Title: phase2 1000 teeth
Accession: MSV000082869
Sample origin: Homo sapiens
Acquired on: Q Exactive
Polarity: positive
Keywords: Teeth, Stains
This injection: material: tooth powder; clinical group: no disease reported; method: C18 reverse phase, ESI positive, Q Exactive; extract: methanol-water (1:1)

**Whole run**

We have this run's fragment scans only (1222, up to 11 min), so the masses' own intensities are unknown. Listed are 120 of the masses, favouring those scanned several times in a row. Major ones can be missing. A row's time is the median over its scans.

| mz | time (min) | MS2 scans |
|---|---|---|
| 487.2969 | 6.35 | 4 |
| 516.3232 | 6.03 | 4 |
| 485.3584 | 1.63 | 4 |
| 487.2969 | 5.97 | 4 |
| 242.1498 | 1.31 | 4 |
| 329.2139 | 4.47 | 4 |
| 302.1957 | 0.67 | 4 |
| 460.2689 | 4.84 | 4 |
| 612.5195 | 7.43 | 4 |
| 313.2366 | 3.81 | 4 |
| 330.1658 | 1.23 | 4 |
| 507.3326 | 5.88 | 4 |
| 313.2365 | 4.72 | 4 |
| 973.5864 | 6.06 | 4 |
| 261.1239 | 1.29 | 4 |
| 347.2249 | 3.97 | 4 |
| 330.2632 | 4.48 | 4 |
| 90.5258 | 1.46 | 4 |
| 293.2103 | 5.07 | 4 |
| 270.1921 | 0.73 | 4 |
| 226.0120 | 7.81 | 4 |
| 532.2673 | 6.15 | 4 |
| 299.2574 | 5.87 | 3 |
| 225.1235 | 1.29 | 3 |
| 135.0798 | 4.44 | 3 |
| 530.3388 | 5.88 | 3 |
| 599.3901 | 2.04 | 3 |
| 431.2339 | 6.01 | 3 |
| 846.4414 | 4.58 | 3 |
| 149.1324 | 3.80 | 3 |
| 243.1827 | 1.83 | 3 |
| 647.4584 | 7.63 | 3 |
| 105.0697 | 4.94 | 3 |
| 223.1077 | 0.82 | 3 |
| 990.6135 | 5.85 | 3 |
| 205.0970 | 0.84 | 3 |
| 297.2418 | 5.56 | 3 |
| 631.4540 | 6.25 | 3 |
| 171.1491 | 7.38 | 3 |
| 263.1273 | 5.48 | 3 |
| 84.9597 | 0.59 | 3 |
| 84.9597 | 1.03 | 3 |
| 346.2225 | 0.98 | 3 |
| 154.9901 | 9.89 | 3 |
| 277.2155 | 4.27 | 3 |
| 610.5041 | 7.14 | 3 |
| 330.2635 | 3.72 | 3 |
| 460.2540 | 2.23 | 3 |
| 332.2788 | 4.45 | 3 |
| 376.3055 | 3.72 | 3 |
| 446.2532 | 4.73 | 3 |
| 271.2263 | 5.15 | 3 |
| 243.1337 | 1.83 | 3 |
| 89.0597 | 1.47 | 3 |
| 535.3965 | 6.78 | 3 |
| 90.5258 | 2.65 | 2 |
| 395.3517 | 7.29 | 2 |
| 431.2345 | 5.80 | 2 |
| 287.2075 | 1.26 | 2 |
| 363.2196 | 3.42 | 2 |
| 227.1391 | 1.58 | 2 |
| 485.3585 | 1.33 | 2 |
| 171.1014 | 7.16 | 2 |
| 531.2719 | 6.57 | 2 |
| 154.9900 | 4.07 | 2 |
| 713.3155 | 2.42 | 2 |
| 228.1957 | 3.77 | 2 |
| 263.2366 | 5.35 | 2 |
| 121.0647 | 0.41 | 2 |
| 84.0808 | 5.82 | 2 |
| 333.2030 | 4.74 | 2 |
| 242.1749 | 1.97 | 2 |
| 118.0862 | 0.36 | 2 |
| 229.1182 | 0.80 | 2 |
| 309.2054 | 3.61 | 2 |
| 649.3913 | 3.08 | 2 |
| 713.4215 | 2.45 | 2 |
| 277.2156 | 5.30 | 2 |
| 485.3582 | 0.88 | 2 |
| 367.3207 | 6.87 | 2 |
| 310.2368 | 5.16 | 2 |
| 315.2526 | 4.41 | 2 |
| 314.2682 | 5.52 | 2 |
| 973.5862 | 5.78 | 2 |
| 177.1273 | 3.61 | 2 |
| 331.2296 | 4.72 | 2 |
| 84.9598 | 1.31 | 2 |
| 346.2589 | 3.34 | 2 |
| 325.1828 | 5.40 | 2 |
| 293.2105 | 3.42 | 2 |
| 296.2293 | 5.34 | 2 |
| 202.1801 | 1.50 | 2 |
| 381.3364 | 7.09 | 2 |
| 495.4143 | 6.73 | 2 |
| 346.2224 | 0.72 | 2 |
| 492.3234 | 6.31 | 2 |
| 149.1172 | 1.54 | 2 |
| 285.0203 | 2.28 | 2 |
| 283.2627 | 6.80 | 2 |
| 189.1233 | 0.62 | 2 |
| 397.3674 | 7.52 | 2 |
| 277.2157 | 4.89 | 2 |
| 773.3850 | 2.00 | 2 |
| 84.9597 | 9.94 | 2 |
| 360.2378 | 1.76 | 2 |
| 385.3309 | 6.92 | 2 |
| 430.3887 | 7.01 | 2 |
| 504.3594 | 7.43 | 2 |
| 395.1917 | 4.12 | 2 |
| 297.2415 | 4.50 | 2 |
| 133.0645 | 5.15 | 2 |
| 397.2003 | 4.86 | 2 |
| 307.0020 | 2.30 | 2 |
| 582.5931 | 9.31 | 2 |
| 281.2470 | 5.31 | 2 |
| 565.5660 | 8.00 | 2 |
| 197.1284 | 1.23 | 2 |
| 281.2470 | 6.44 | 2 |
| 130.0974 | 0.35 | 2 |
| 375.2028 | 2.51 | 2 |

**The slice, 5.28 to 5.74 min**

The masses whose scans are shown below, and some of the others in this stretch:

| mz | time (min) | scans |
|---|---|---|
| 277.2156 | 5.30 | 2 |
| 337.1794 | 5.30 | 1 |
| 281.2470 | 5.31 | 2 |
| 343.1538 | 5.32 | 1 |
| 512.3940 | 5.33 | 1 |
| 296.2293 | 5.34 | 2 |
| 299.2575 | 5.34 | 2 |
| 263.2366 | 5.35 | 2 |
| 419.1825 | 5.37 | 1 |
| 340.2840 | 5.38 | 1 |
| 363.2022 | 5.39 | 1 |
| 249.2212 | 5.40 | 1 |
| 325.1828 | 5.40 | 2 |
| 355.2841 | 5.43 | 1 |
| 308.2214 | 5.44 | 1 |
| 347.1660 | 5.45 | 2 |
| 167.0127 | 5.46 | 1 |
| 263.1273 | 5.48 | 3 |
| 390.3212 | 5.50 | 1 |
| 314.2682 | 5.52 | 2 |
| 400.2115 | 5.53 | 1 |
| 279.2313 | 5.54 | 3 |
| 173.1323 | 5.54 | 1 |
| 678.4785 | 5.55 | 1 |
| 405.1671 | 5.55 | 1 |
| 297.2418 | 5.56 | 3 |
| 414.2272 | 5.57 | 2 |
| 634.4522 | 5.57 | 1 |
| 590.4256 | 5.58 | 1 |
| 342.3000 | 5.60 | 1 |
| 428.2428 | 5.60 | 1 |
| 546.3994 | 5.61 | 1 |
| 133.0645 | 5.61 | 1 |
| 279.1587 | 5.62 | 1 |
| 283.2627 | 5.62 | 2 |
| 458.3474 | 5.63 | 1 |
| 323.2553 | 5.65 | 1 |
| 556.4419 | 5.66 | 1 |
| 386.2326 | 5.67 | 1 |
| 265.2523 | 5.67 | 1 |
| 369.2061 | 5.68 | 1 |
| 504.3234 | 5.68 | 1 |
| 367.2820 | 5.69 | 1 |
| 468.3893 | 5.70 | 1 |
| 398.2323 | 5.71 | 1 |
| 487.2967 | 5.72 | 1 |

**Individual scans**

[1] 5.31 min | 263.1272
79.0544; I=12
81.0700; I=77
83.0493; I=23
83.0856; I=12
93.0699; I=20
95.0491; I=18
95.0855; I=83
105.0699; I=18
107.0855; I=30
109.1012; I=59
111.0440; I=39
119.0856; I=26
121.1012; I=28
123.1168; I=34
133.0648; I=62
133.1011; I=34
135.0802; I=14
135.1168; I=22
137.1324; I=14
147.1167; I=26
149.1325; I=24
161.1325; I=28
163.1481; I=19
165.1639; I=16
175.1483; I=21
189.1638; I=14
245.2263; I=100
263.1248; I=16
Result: Ion formula C15H19O4+; adduct and structure open. (p = 0.99).
Peak formulas, by exact mass: 263.1248 C15H19O4+ (precursor); 175.1483 C13H19+ (loss of C2O4); 163.1481 C12H19+ (loss of C3O4); 161.1325 C12H17+; 149.1325 C11H17+; 147.1167 C11H15+; 135.1168 C10H15+; 135.0802 C9H11O+; 133.1011 C10H13+; 133.0648 C9H9O+; 123.1168 C9H15+; 121.1012 C9H13+; 119.0856 C9H11+; 111.0440 C6H7O2+; 109.1012 C8H13+; 107.0855 C8H11+; 105.0699 C8H9+; 95.0855 C7H11+; 95.0491 C6H7O+; 93.0699 C7H9+; 83.0856 C6H11+; 83.0493 C5H7O+; 81.0700 C6H9+; 79.0544 C6H7+

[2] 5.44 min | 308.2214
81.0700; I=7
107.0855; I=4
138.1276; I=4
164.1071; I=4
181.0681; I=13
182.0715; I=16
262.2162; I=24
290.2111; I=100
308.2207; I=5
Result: C18H30NO3+; most likely C18H29NO3 as [M+H]+. No structure assigned. (p = 0.95).
Peak formulas, by exact mass: 308.2207 C18H30NO3+ (precursor); 290.2111 C18H28NO2+ (loss of H2O); 262.2162 C17H28NO+ (loss of CH2O2); 164.1071 C10H14NO+; 138.1276 C9H16N+; 107.0855 C8H11+; 81.0700 C6H9+

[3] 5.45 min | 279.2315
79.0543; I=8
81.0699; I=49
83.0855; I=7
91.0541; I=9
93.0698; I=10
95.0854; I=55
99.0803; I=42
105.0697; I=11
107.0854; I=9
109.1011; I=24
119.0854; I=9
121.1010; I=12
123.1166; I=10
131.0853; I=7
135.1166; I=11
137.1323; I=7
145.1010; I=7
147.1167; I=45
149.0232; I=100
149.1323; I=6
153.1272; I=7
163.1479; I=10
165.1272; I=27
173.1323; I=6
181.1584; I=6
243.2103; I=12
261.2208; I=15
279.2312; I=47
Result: Ion formula C18H31O2+; adduct and structure open. (p = 1.00). Likely class: Fatty Acyls.
Peak formulas, by exact mass: 279.2312 C18H31O2+ (precursor); 261.2208 C18H29O+ (loss of H2O); 243.2103 C18H27+ (loss of 2 H2O); 181.1584 C12H21O+ (loss of C6H10O); 165.1272 C11H17O+; 163.1479 C12H19+; 153.1272 C10H17O+; 149.1323 C11H17+; 147.1167 C11H15+; 145.1010 C11H13+; 137.1323 C10H17+; 135.1166 C10H15+; 131.0853 C10H11+; 123.1166 C9H15+; 121.1010 C9H13+; 119.0854 C9H11+; 109.1011 C8H13+; 107.0854 C8H11+; 105.0697 C8H9+; 99.0803 C6H11O+; 95.0854 C7H11+; 93.0698 C7H9+; 91.0541 C7H7+; 83.0855 C6H11+; 81.0699 C6H9+; 79.0543 C6H7+

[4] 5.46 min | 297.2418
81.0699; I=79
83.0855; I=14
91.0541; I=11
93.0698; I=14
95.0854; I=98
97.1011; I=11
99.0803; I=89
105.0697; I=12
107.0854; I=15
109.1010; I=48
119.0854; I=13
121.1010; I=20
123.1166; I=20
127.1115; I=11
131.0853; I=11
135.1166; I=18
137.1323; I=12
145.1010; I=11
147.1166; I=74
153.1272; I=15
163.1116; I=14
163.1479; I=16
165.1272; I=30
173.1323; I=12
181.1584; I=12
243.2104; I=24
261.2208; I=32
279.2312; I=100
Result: Ion formula C18H33O3+; adduct and structure open. (p = 1.00).
Peak formulas, by exact mass: 279.2312 C18H31O2+ (loss of H2O); 261.2208 C18H29O+ (loss of 2 H2O); 243.2104 C18H27+ (loss of 3 H2O); 181.1584 C12H21O+; 165.1272 C11H17O+; 163.1479 C12H19+; 163.1116 C11H15O+; 153.1272 C10H17O+; 147.1166 C11H15+; 145.1010 C11H13+; 137.1323 C10H17+; 135.1166 C10H15+; 131.0853 C10H11+; 127.1115 C8H15O+; 123.1166 C9H15+; 121.1010 C9H13+; 119.0854 C9H11+; 109.1010 C8H13+; 107.0854 C8H11+; 105.0697 C8H9+; 99.0803 C6H11O+; 97.1011 C7H13+; 95.0854 C7H11+; 93.0698 C7H9+; 91.0541 C7H7+; 83.0855 C6H11+; 81.0699 C6H9+

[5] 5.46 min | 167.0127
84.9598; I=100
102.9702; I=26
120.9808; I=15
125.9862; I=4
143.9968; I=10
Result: Likely inorganic or metal-containing ion. (p = 0.80)

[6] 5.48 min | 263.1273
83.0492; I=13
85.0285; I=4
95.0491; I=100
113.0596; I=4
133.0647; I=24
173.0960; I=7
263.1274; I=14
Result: Ion formula C15H19O4+; adduct and structure open. (p = 1.00).
Peak formulas, by exact mass: 263.1274 C15H19O4+ (precursor); 173.0960 C12H13O+ (loss of C3H6O3); 133.0647 C9H9O+; 113.0596 C6H9O2+; 95.0491 C6H7O+; 85.0285 C4H5O2+; 83.0492 C5H7O+

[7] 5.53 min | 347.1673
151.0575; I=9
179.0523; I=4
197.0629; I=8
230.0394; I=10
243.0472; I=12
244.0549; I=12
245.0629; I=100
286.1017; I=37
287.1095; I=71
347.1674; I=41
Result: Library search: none. Formula candidates: C20H27O3S+ 0.32.

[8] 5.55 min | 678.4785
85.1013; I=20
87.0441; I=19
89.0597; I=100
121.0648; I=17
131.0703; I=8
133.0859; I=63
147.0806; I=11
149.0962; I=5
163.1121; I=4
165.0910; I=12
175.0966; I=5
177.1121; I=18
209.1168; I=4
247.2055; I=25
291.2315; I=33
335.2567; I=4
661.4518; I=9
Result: Tentatively CCCCCCCCCc1ccc(OCCOCCOCCOCCOCCOCCOCCOCCOCCOCCO)cc1 or a related isomer (C35H64O11, [M+NH4]+). (p = 0.52). Likely class: Phenol ethers.
Peak formulas, by exact mass: 661.4518 C35H65O11+ (loss of NH3); 335.2567 C21H35O3+; 291.2315 C19H31O2+; 247.2055 C17H27O+; 209.1168 C12H17O3+; 177.1121 C8H17O4+; 175.0966 C8H15O4+; 165.0910 C10H13O2+; 163.1121 C11H15O+; 149.0962 C10H13O+; 147.0806 C10H11O+; 133.0859 C6H13O3+; 131.0703 C6H11O3+; 121.0648 C8H9O+; 89.0597 C4H9O2+; 87.0441 C4H7O2+; 85.1013 C6H13+
Ranked candidates for C35H64O11 [M+NH4]+: CCCCCCCCCc1ccc(OCCOCCOCCOCCOCCOCCOCCOCCOCCOCCO)cc1 (0.18); CCCCCCC(C)(C)c1ccc(OCCOCCOCCOCCOCCOCCOCCOCCOCCOCCO)cc1 (0.14); CC(C)CC(C)CC(C)c1ccc(OCCOCCOCCOCCOCCOCCOCCOCCOCCOCCO)cc1 (0.06); not listed (0.62)

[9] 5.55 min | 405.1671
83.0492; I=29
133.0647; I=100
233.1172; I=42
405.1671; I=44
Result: C23H26NaO5+; most likely C23H26O5 as [M+Na]+. No structure assigned. (p = 0.87). Likely class: Benzene and substituted derivatives. This ion alone may not settle the call.
Peak formulas, by exact mass: 405.1671 C23H26NaO5+ (precursor); 233.1172 C14H17O3+; 133.0647 C9H9O+; 83.0492 C5H7O+

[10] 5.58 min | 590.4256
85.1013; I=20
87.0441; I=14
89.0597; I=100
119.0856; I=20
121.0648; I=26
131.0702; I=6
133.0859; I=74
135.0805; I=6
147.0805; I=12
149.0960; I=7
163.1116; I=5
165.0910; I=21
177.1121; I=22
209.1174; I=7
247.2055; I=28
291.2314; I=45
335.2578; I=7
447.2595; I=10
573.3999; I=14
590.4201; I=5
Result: Tentatively CCCCCCCCCc1ccc(OCCOCCOCCOCCOCCOCCOCCOCCO)cc1 or a related isomer (C31H56O9, [M+NH4]+). (p = 0.52).
Peak formulas, by exact mass: 590.4201 C31H60NO9+ (precursor); 573.3999 C31H57O9+ (loss of NH3); 447.2595 C22H39O9+; 291.2314 C19H31O2+; 247.2055 C17H27O+; 209.1174 C12H17O3+; 165.0910 C10H13O2+; 163.1116 C11H15O+; 149.0960 C10H13O+; 147.0805 C10H11O+; 135.0805 C9H11O+; 131.0702 C6H11O3+; 121.0648 C8H9O+; 119.0856 C9H11+; 87.0441 C4H7O2+; 85.1013 C6H13+
Ranked candidates for C31H56O9 [M+NH4]+: CCCCCCCCCc1ccc(OCCOCCOCCOCCOCCOCCOCCOCCO)cc1 (0.30); CCCCCCC(C)(C)c1ccc(OCCOCCOCCOCCOCCOCCOCCOCCO)cc1 (0.20); not listed (0.50)

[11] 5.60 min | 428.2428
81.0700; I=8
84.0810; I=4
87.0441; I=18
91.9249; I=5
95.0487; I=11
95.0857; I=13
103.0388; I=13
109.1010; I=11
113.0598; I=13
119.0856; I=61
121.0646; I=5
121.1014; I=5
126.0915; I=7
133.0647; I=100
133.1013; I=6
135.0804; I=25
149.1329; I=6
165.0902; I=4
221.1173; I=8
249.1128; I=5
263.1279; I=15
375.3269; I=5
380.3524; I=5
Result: Best ion formula, uncertain: C25H34NO5+. (p = 0.73).
Peak formulas, by exact mass: 263.1279 C15H19O4+; 249.1128 C14H17O4+; 221.1173 C13H17O3+; 165.0902 C10H13O2+; 149.1329 C11H17+; 135.0804 C9H11O+; 133.1013 C10H13+; 133.0647 C9H9O+; 121.1014 C9H13+; 121.0646 C8H9O+; 119.0856 C9H11+; 113.0598 C6H9O2+; 109.1010 C8H13+; 103.0388 C4H7O3+; 95.0857 C7H11+; 95.0487 C6H7O+; 87.0441 C4H7O2+; 81.0700 C6H9+

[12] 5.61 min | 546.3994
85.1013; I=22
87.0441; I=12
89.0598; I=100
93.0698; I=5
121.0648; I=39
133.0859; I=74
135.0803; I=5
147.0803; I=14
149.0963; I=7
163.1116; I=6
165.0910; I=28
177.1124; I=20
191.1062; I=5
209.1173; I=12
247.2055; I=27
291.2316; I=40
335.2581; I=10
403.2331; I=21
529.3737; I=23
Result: Tentatively CCCCCCCCCc1ccc(OCCOCCOCCOCCOCCOCCOCCO)cc1 or a related isomer (C29H52O8, [M+NH4]+). (p = 0.52). Likely class: Benzene and substituted derivatives.
Peak formulas, by exact mass: 529.3737 C29H53O8+ (loss of NH3); 403.2331 C20H35O8+; 291.2316 C19H31O2+; 247.2055 C17H27O+; 209.1173 C12H17O3+; 191.1062 C12H15O2+; 165.0910 C10H13O2+; 163.1116 C11H15O+; 149.0963 C10H13O+; 147.0803 C10H11O+; 135.0803 C9H11O+; 121.0648 C8H9O+; 93.0698 C7H9+; 87.0441 C4H7O2+; 85.1013 C6H13+
Ranked candidates for C29H52O8 [M+NH4]+: CCCCCCCCCc1ccc(OCCOCCOCCOCCOCCOCCOCCO)cc1 (0.22); CCCCCCC(C)(C)c1ccc(OCCOCCOCCOCCOCCOCCOCCO)cc1 (0.18); not listed (0.60)

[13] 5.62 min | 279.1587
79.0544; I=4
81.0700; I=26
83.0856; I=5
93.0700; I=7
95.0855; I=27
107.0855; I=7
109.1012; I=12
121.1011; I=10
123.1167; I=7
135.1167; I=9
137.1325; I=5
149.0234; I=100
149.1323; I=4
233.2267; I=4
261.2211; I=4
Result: Tentatively Dibutyl phthalate, CCCCOC(=O)c1ccccc1C(=O)OCCCC or a related isomer (C16H22O4, [M+H]+). (p = 0.64).
Peak formulas, by exact mass: 149.1323 C11H17+; 149.0234 C8H5O3+; 137.1325 C10H17+; 135.1167 C10H15+; 123.1167 C9H15+; 121.1011 C9H13+; 109.1012 C8H13+; 107.0855 C8H11+; 95.0855 C7H11+; 93.0700 C7H9+; 83.0856 C6H11+; 81.0700 C6H9+; 79.0544 C6H7+

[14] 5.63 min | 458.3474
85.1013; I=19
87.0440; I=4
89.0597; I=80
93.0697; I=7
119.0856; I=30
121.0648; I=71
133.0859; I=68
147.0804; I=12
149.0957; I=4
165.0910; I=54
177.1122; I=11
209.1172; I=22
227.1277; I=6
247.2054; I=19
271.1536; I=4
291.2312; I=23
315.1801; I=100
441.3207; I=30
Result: C25H48NO6+; most likely C25H44O6 as [M+NH4]+. No structure assigned. (p = 1.00). Likely class: Benzene and substituted derivatives.
Peak formulas, by exact mass: 441.3207 C25H45O6+ (loss of NH3); 315.1801 C16H27O6+; 271.1536 C14H23O5+; 247.2054 C17H27O+; 227.1277 C12H19O4+; 209.1172 C12H17O3+; 165.0910 C10H13O2+; 149.0957 C10H13O+; 147.0804 C10H11O+; 121.0648 C8H9O+; 119.0856 C9H11+; 93.0697 C7H9+; 87.0440 C4H7O2+; 85.1013 C6H13+
Ranked candidates for C25H44O6 [M+NH4]+: CCCCCCC(C)(C)c1ccc(OCCOCCOCCOCCOCCO)cc1 (0.28); CCCCCCCCCc1ccc(OCCOCCOCCOCCOCCO)cc1 (0.14); not listed (0.58)

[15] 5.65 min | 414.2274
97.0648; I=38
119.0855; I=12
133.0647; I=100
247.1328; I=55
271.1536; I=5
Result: C24H32NO5+; most likely C24H28O5 as [M+NH4]+. No structure assigned. (p = 0.72).
Peak formulas, by exact mass: 271.1536 C14H23O5+; 247.1328 C15H19O3+; 133.0647 C9H9O+; 119.0855 C9H11+; 97.0648 C6H9O+

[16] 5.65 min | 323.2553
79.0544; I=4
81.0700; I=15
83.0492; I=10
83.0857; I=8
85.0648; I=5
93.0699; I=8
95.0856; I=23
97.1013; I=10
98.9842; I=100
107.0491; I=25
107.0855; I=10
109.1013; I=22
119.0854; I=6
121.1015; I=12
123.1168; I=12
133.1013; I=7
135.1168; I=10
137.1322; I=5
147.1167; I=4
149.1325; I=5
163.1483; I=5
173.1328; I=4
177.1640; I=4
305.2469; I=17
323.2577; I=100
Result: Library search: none. Formula candidates: C18H36NaO3+ 0.21. Small ions: 123.1168 C9H15+, 121.1015 C9H13+, 119.0854 C9H11+, 109.1013 C8H13+, 107.0855 C8H11+, 107.0491 C7H7O+, 97.1013 C7H13+, 95.0856 C7H11+, 93.0699 C7H9+, 83.0857 C6H11+, 83.0492 C5H7O+, 81.0700 C6H9+.

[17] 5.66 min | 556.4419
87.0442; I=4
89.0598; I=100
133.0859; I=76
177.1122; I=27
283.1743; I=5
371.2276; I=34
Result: Likely Octaethylene glycol monododecyl ether, CCCCCCCCCCCCOCCOCCOCCOCCOCCOCCOCCOCCO or a close isomer (C28H58O9, [M+NH4]+). (p = 0.75).
Peak formulas, by exact mass: 371.2276 C16H35O9+; 283.1743 C12H27O7+; 177.1122 C8H17O4+; 133.0859 C6H13O3+; 89.0598 C4H9O2+; 87.0442 C4H7O2+

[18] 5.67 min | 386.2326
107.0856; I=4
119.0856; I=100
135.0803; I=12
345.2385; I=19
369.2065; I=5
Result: C23H32NO4+; most likely C23H28O4 as [M+NH4]+. No structure assigned. (p = 0.76).
Peak formulas, by exact mass: 369.2065 C23H29O4+ (loss of NH3); 135.0803 C9H11O+; 119.0856 C9H11+; 107.0856 C8H11+
Ranked candidates for C23H28O4 [M+NH4]+: Cc1cc(C)cc(C2OCC3(CO2)COC(c2cc(C)cc(C)c2)OC3)c1 (0.13); Cc1ccc(C2OCC3(CO2)COC(c2ccc(C)cc2C)OC3)c(C)c1 (0.08); Cc1ccc(C)c(C2OCC3(CO2)COC(c2cc(C)ccc2C)OC3)c1 (0.07); Cc1ccc(C2OCC3(CO2)COC(c2ccc(C)c(C)c2)OC3)cc1C (in silico) (0.06); CCc1ccc(C2OCC3(CO2)COC(c2ccc(CC)cc2)OC3)cc1 (in silico) (0.04); not listed (0.62)

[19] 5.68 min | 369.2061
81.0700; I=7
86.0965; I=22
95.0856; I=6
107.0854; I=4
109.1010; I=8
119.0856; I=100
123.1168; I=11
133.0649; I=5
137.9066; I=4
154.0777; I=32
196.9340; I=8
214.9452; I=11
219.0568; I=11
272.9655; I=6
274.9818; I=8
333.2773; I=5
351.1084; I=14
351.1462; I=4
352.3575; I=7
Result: Appears at about the same time as scan 18, and the two masses fit one molecule, C23H28O4, as [M+NH4]+ there and [M+H]+ here. Without that clue: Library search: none. Formula candidates: C24H25N4+ 0.16. Small ions: 123.1168 C9H15+, 119.0856 C9H11+, 109.1010 C8H13+, 95.0856 C7H11+, 86.0965 C5H12N+, 81.0700 C6H9+. Often a marker: 86.0965 (leucine or isoleucine immonium); isomers are possible.

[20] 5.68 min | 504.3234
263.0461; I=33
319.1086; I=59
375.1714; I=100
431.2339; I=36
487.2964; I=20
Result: [M+NH4]+ of C29H43O4P; best candidate, uncertain: CC(C)(C)c1cc2c(c(C(C)(C)C)c1)OP(=O)(O)Oc1c(cc(C(C)(C)C)cc1C(C)(C)C)C2. (p = 0.63).
Peak formulas, by exact mass: 487.2964 C29H44O4P+ (loss of NH3); 431.2339 C25H36O4P+ (loss of C4H11N); 375.1714 C21H28O4P+; 319.1086 C17H20O4P+; 263.0461 C13H12O4P+
Ranked candidates for C29H43O4P [M+NH4]+: CC(C)(C)c1cc2c(c(C(C)(C)C)c1)OP(=O)(O)Oc1c(cc(C(C)(C)C)cc1C(C)(C)C)C2 (0.63); not listed (0.37)

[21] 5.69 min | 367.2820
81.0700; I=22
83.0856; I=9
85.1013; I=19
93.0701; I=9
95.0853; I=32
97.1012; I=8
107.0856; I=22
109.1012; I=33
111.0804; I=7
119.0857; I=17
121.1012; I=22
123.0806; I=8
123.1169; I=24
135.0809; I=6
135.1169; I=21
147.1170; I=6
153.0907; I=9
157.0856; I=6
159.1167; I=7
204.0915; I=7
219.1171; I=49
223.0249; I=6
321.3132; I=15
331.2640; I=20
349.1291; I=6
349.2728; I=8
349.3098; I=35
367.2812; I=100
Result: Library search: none. No confident formula. Precursor loses H2O to 349.2728. Small ions: 159.1167 C12H15+, 147.1170 C11H15+, 135.1169 C10H15+, 135.0809 C9H11O+, 123.1169 C9H15+, 123.0806 C8H11O+, 121.1012 C9H13+, 119.0857 C9H11+, 111.0804 C7H11O+, 109.1012 C8H13+, 107.0856 C8H11+, 97.1012 C7H13+, 95.0853 C7H11+, 93.0701 C7H9+, 85.1013 C6H13+, 83.0856 C6H11+, 81.0700 C6H9+.

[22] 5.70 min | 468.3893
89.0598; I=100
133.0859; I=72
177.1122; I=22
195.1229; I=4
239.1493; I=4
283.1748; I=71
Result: C24H54NO7+; most likely C24H50O7 as [M+NH4]+. No structure assigned. (p = 0.84). Likely class: Organooxygen compounds.
Peak formulas, by exact mass: 283.1748 C12H27O7+; 239.1493 C10H23O6+; 195.1229 C8H19O5+
Ranked candidates for C24H50O7 [M+NH4]+: Hexaethylene glycol monododecyl ether, CCCCCCCCCCCCOCCOCCOCCOCCOCCOCCO (0.38); CCCCCCCCCCC(C)OCCOCCOCCOCCOCCOCCO (in silico) (0.05); not listed (0.57)

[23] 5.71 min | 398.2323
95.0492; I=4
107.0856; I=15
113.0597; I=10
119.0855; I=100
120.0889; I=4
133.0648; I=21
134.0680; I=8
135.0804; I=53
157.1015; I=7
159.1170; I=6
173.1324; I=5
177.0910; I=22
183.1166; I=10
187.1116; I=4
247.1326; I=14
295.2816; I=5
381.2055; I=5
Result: C24H32NO4+; most likely C24H28O4 as [M+NH4]+. No structure assigned. (p = 0.86).
Peak formulas, by exact mass: 381.2055 C24H29O4+ (loss of NH3); 247.1326 C15H19O3+; 187.1116 C13H15O+; 183.1166 C14H15+; 177.0910 C11H13O2+; 173.1324 C13H17+; 159.1170 C12H15+; 157.1015 C12H13+; 135.0804 C9H11O+; 133.0648 C9H9O+; 119.0855 C9H11+; 113.0597 C6H9O2+; 107.0856 C8H11+; 95.0492 C6H7O+

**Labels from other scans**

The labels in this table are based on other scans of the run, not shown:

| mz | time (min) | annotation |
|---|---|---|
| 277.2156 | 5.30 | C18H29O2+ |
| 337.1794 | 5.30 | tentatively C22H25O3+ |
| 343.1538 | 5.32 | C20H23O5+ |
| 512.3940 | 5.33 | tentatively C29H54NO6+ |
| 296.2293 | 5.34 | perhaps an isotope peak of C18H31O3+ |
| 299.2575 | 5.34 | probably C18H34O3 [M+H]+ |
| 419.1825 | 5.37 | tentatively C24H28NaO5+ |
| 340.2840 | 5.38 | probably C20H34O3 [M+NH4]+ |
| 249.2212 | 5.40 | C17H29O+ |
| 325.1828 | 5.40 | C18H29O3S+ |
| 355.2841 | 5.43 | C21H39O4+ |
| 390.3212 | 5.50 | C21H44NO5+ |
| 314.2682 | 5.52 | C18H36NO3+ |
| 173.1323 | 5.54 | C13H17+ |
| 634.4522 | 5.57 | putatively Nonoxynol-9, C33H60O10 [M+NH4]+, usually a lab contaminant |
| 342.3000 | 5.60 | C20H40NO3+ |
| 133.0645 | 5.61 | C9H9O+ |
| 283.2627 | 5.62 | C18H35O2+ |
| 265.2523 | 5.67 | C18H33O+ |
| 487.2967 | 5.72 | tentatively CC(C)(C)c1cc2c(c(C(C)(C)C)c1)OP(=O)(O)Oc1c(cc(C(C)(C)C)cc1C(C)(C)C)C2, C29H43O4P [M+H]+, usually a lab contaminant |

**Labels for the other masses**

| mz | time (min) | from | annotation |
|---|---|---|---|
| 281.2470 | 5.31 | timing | probably [M+H-H2O]+ of the molecule that gives 299.2575 (C18H34O3) |
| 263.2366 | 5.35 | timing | probably [M+H-2H2O]+ of the molecule that gives 299.2575 (C18H34O3) |
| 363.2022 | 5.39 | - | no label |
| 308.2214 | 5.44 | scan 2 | probably C18H29NO3 [M+H]+ |
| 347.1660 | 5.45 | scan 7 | no label |
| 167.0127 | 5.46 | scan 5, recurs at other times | probably an inorganic or metal-containing ion (perhaps background, or a peak's tail) |
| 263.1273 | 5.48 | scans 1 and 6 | C15H19O4+ |
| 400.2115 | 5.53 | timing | probably [M+NH4]+ of the molecule that gives 405.1671 (C23H26O5) |
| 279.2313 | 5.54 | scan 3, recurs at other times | C18H31O2+ (perhaps background, or a peak's tail) |
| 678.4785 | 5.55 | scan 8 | tentatively CCCCCCCCCc1ccc(OCCOCCOCCOCCOCCOCCOCCOCCOCCOCCO)cc1 or an isomer, C35H64O11 [M+NH4]+, usually a lab contaminant |
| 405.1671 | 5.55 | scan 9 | probably C23H26O5 [M+Na]+ |
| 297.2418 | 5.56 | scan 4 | C18H33O3+ |
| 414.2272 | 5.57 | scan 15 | probably C24H28O5 [M+NH4]+ |
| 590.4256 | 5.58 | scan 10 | tentatively CCCCCCCCCc1ccc(OCCOCCOCCOCCOCCOCCOCCOCCO)cc1 or an isomer, C31H56O9 [M+NH4]+, usually a lab contaminant |
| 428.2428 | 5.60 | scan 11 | tentatively C25H34NO5+ |
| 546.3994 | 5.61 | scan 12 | tentatively CCCCCCCCCc1ccc(OCCOCCOCCOCCOCCOCCOCCO)cc1 or an isomer, C29H52O8 [M+NH4]+, usually a lab contaminant |
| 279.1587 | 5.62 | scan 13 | tentatively Dibutyl phthalate or an isomer, C16H22O4 [M+H]+, usually a lab contaminant |
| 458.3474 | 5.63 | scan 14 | probably C25H44O6 [M+NH4]+ |
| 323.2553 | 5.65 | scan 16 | no label |
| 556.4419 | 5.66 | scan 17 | likely Octaethylene glycol monododecyl ether or an isomer, C28H58O9 [M+NH4]+, usually a lab contaminant |
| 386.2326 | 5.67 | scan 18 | probably C23H28O4 [M+NH4]+ |
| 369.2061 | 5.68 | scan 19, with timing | probably [M+H]+ of the molecule that gives 386.2326 (C23H28O4) |
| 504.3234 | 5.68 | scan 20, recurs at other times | tentatively CC(C)(C)c1cc2c(c(C(C)(C)C)c1)OP(=O)(O)Oc1c(cc(C(C)(C)C)cc1C(C)(C)C)C2, C29H43O4P [M+NH4]+, usually a lab contaminant (perhaps background, or a peak's tail) |
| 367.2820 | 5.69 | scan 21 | no label |
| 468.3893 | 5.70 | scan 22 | probably C24H50O7 [M+NH4]+, in a PEG-type series, so probably a contaminant |
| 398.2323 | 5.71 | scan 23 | probably C24H28O4 [M+NH4]+ |

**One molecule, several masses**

- At 5.34 min, 3 masses probably come from one molecule, C18H34O3: 299.2575 [M+H]+, 281.2470 [M+H-H2O]+ and 263.2366 [M+H-2H2O]+.
- At 5.55 min, 2 masses probably come from one molecule, C23H26O5: 405.1671 [M+Na]+ and 400.2115 [M+NH4]+.
- At 5.67 min, 2 masses probably come from one molecule, C23H28O4: 386.2326 [M+NH4]+ and 369.2061 [M+H]+.